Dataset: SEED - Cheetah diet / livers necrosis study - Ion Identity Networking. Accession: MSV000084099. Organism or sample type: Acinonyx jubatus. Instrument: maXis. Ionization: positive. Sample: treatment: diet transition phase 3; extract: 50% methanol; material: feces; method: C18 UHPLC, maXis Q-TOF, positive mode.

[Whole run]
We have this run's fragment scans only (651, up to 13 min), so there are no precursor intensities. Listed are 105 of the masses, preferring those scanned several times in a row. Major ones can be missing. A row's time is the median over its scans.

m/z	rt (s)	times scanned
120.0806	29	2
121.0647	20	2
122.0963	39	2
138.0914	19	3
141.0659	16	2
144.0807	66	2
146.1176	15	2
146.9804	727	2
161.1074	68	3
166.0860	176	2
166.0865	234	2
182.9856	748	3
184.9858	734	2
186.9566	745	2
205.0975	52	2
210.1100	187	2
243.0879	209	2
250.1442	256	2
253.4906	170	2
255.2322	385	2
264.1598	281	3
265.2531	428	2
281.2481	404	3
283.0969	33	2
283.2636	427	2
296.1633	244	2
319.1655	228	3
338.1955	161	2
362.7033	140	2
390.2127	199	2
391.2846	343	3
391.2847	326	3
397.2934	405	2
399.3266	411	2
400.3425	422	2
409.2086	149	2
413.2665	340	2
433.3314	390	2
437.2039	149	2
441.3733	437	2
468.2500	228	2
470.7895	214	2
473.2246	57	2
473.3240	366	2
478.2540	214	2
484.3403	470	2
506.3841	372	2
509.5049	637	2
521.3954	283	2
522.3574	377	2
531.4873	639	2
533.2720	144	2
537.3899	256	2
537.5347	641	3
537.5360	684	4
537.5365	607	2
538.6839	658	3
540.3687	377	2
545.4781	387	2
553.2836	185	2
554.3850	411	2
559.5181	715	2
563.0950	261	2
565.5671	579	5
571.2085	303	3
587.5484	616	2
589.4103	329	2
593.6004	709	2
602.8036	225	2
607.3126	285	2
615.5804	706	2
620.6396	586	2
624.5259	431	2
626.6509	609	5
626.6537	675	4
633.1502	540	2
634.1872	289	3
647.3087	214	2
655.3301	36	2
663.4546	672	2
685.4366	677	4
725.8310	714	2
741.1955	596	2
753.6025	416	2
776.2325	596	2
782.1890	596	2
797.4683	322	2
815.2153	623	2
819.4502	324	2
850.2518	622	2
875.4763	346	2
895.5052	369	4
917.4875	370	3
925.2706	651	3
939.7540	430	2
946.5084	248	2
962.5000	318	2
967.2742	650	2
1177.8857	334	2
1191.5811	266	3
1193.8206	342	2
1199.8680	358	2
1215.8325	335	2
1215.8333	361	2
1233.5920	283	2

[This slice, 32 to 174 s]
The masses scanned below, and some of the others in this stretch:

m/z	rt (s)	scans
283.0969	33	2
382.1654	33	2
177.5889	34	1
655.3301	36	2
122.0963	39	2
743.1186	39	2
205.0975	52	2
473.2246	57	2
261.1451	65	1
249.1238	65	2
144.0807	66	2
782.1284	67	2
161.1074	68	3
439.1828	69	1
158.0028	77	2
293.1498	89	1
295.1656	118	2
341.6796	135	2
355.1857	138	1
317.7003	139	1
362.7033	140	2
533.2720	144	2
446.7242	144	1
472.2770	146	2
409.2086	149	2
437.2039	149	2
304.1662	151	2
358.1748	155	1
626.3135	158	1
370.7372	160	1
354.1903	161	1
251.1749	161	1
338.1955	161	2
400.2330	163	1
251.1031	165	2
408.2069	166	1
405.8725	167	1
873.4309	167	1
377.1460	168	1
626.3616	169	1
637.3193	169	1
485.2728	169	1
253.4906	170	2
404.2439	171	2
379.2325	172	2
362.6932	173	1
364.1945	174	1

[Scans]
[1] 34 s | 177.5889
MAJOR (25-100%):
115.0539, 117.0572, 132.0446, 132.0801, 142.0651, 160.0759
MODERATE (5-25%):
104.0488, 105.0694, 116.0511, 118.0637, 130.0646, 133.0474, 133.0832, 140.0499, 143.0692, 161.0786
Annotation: No formula scored well. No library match.

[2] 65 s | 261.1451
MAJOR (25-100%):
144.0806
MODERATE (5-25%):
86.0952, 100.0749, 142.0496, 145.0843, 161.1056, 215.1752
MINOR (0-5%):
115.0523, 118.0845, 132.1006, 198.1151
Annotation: Best ion formula, uncertain: C11H21N2O5+. The call may need more than this one scan.
Ranked candidates for C11H20N2O5 [M+H]+: CC(=O)NCCCCC(=O)NC(C(=O)O)C(C)O (in silico), p=0.15; none of these, p=0.85
Peak assignments: 100.0749 C5H10NO+; 142.0496 C6H8NO3+; 144.0806 C10H10N+

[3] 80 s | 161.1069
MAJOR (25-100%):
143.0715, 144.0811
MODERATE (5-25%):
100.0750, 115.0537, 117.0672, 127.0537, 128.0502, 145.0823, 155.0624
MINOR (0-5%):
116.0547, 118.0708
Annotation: Likely Tryptamine, NCCc1c[nH]c2ccccc12 (C10H12N2, [M+H]+). Class: Indoles and derivatives.
Ranked candidates for C10H12N2 [M+H]+: Tryptamine, NCCc1c[nH]c2ccccc12, p=0.83; none of these, p=0.17
Peak assignments: 115.0537 C9H7+ loss of CH6N2; 144.0811 C10H10N+ loss of NH3

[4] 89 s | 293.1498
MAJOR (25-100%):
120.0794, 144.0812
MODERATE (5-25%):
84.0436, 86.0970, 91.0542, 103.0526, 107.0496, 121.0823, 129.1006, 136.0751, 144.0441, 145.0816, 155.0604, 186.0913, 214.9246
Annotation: Small ions: 144.0812 C10H10N+, 107.0496 C7H7O+, 91.0542 C7H7+, 86.0970 C5H12N+. No formula scored well. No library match.

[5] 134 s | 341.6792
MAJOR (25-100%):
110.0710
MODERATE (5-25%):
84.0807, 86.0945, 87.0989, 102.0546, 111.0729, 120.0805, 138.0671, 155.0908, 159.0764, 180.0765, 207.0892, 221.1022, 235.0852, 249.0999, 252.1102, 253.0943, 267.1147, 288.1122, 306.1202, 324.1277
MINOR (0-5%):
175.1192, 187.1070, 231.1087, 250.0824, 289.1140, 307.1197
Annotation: Small ions: 120.0805 C8H10N+, 110.0710 C5H8N3+, 102.0546 C4H8NO2+, 84.0807 C5H10N+. No formula scored well. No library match.

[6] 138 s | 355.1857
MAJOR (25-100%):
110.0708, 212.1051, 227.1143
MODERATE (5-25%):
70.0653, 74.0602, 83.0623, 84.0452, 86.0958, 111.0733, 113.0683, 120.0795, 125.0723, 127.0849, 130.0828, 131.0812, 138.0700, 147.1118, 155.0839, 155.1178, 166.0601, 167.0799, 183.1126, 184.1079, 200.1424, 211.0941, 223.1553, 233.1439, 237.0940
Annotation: Small ions: 155.1178 C8H15N2O+, 131.0812 C5H11N2O2+, 110.0708 C5H8N3+, 86.0958 C5H12N+, 74.0602 C3H8NO+, 70.0653 C4H8N+. No formula scored well. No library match.

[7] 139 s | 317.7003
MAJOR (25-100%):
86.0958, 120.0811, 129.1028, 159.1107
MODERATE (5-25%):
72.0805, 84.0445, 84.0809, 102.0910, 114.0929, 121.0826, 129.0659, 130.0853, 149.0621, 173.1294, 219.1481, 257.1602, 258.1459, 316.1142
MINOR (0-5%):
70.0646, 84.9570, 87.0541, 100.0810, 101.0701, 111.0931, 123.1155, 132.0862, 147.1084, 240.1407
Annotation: Small ions: 102.0910 C5H12NO+, 86.0958 C5H12N+, 84.0809 C5H10N+, 84.0445 C4H6NO+, 72.0805 C4H10N+. No formula scored well. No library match.

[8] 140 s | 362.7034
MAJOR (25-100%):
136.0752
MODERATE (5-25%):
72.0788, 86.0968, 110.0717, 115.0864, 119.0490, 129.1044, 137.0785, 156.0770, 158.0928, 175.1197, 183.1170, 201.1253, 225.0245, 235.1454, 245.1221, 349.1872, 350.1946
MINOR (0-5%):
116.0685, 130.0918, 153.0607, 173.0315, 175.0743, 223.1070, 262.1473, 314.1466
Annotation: Small ions: 156.0770 C6H10N3O2+, 115.0864 C5H11N2O+, 86.0968 C5H12N+. No formula scored well. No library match.

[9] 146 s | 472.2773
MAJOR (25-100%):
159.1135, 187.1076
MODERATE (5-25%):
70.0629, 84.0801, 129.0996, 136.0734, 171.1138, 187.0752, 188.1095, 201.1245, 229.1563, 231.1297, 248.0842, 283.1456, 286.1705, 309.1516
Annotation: Best ion formula, uncertain: C21H38N5O7+.
Peak assignments: 84.0801 C5H10N+; 159.1135 C7H15N2O2+; 187.0752 C12H11O2+; 187.1076 C8H15N2O3+

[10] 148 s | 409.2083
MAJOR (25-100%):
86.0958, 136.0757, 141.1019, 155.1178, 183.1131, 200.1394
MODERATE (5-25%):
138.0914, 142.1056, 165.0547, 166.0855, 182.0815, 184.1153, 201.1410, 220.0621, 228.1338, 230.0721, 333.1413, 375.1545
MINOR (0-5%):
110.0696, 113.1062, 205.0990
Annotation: Tentatively Asn-Leu-Tyr, CC(C)CC(NC(=O)C(N)CC(N)=O)C(=O)NC(Cc1ccc(O)cc1)C(=O)O or a related isomer (C19H28N4O6, [M+H]+). Class: Polypeptides.
Ranked candidates for C19H28N4O6 [M+H]+: Asn-Leu-Tyr, CC(C)CC(NC(=O)C(N)CC(N)=O)C(=O)NC(Cc1ccc(O)cc1)C(=O)O, p=0.42; Asn-Ile-Tyr, CCC(C)C(NC(=O)C(N)CC(N)=O)C(=O)NC(Cc1ccc(O)cc1)C(=O)O, p=0.10; none of these, p=0.48
Peak assignments: 86.0958 C5H12N+; 136.0757 C8H10NO+; 138.0914 C8H12NO+; 141.1019 C7H13N2O+; 155.1178 C8H15N2O+; 165.0547 C9H9O3+; 166.0855 C9H12NO2+; 182.0815 C9H12NO3+; 183.1131 C9H15N2O2+; 200.1394 C9H18N3O2+; 228.1338 C10H18N3O3+

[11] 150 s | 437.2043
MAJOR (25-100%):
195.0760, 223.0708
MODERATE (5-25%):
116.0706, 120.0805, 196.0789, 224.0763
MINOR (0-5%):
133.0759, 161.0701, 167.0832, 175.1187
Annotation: Best ion formula, uncertain: C20H29N4O7+.
Peak assignments: 116.0706 C5H10NO2+; 120.0805 C8H10N+; 133.0759 C8H9N2+; 161.0701 C9H9N2O+; 175.1187 C6H15N4O2+; 195.0760 C9H11N2O3+; 223.0708 C10H11N2O4+

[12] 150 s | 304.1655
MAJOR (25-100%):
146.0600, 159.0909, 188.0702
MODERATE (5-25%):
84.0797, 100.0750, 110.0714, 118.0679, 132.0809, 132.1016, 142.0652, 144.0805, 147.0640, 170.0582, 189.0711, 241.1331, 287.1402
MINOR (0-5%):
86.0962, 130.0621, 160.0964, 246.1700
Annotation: Tentatively Val-trp, CC(C)C(N)C(=O)NC(Cc1c[nH]c2ccccc12)C(=O)O or a related isomer (C16H21N3O3, [M+H]+). Class: Carboxylic acids and derivatives.
Peak assignments: 86.0962 C5H12N+; 100.0750 C5H10NO+; 110.0714 C5H8N3+; 132.0809 C9H10N+; 132.1016 C6H14NO2+; 142.0652 C10H8N+; 144.0805 C10H10N+; 146.0600 C9H8NO+; 159.0909 C10H11N2+; 188.0702 C11H10NO2+; 241.1331 C15H17N2O+ loss of CH5NO2

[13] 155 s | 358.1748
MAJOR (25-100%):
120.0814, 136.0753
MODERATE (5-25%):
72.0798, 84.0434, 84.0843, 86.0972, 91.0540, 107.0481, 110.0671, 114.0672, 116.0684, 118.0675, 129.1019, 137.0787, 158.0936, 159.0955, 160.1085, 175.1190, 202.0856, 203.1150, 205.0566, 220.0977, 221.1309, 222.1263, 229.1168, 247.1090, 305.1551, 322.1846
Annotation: Small ions: 136.0753 C8H10NO+, 129.1019 C6H13N2O+, 91.0540 C7H7+. No formula scored well. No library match.

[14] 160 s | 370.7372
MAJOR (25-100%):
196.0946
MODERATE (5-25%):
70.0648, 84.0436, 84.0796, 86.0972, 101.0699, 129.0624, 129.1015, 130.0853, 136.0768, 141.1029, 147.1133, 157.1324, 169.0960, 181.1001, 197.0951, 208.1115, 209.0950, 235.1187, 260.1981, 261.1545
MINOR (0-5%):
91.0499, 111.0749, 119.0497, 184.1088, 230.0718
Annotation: Small ions: 147.1133 C6H15N2O2+, 70.0648 C4H8N+. No formula scored well. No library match.

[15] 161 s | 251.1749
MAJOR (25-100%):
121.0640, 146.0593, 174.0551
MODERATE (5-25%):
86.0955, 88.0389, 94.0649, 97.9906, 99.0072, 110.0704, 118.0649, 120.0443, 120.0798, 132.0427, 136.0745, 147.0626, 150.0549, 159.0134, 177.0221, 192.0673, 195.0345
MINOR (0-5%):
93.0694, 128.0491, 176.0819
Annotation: Small ions: 118.0649 C8H8N+, 94.0649 C6H8N+, 88.0389 C3H6NO2+. No formula scored well. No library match.

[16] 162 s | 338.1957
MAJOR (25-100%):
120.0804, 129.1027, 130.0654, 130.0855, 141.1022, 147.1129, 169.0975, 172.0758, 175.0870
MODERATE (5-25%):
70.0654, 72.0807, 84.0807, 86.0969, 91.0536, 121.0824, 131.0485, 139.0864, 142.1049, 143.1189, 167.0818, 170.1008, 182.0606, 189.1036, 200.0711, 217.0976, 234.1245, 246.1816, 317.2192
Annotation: Best ion formula, uncertain: C16H29NNaO5+. This ion alone may not settle the call.

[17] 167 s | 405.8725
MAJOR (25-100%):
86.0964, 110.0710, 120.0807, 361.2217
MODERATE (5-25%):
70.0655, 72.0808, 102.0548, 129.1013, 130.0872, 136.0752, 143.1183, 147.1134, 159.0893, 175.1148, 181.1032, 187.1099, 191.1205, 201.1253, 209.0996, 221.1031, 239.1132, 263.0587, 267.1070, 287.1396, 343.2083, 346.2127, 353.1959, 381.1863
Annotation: Small ions: 143.1183 C7H15N2O+, 120.0807 C8H10N+, 110.0710 C5H8N3+, 102.0548 C4H8NO2+, 86.0964 C5H12N+, 72.0808 C4H10N+, 70.0655 C4H8N+. No formula scored well. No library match.

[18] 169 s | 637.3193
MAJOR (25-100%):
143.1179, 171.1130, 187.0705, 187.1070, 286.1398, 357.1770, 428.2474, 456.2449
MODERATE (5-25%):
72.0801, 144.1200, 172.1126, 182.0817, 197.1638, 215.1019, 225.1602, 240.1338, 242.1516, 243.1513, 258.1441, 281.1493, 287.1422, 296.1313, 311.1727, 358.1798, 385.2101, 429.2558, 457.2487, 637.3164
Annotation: Small ions: 172.1126 C12H14N+, 171.1130 C8H15N2O2+, 143.1179 C7H15N2O+. No formula scored well. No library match.

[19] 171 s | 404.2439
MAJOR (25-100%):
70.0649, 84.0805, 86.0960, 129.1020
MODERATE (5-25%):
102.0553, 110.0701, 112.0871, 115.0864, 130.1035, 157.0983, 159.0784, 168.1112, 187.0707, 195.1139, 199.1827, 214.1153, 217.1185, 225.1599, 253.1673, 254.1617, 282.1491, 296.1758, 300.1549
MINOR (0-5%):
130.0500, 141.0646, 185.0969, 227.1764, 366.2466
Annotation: Small ions: 129.1020 C6H13N2O+, 115.0864 C5H11N2O+, 112.0871 C5H10N3+, 102.0553 C4H8NO2+, 86.0960 C5H12N+, 84.0805 C5H10N+, 70.0649 C4H8N+. No formula scored well. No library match.

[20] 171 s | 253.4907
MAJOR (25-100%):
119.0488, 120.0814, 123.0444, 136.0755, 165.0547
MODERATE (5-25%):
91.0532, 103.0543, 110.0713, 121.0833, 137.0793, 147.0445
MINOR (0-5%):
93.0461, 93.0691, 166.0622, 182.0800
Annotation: No formula scored well. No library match.

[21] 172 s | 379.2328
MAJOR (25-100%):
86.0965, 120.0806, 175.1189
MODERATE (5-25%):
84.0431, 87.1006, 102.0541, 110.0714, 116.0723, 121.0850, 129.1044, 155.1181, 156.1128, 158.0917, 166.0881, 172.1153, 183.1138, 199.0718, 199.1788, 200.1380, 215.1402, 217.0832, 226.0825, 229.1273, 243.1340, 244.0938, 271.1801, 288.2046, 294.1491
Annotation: Small ions: 158.0917 C6H12N3O2+, 156.1128 C7H14N3O+, 155.1181 C8H15N2O+, 120.0806 C8H10N+, 110.0714 C5H8N3+, 86.0965 C5H12N+. No formula scored well. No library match.

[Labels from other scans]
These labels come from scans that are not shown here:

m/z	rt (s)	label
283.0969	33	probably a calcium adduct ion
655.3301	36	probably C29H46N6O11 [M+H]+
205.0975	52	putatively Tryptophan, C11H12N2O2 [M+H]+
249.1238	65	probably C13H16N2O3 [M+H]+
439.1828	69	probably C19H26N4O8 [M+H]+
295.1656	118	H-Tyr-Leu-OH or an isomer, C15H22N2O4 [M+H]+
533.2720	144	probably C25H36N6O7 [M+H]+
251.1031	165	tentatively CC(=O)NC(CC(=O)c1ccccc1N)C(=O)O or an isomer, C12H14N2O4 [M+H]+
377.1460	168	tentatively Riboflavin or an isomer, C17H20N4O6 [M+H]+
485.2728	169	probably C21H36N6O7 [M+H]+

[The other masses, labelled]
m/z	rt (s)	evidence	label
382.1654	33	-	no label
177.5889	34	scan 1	no label
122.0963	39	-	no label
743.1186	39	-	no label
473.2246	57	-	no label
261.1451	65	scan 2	tentatively C11H21N2O5+
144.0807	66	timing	probably [M+H-NH3]+ of the molecule that gives 161.1074 (likely Tryptamine)
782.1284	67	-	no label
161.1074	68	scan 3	likely Tryptamine, C10H12N2 [M+H]+
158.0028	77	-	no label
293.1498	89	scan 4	no label
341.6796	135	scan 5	no label
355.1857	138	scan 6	no label
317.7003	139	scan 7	no label
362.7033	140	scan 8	no label
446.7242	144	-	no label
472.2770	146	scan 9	tentatively C21H38N5O7+
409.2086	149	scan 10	tentatively Asn-Leu-Tyr or an isomer, C19H28N4O6 [M+H]+
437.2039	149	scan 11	tentatively C20H29N4O7+
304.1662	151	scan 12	tentatively Val-trp or an isomer, C16H21N3O3 [M+H]+
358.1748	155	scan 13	no label
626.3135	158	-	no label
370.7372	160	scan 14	no label
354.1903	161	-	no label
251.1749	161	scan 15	no label
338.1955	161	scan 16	tentatively C16H29NNaO5+
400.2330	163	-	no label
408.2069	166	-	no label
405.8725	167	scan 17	no label
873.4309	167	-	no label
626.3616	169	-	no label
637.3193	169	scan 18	no label
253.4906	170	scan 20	no label
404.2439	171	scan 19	no label
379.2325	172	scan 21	no label
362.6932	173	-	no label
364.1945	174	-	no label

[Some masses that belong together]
- At 68 s, 2 masses probably come from one molecule, likely Tryptamine (C10H12N2): 161.1074 [M+H]+ and 144.0807 [M+H-NH3]+.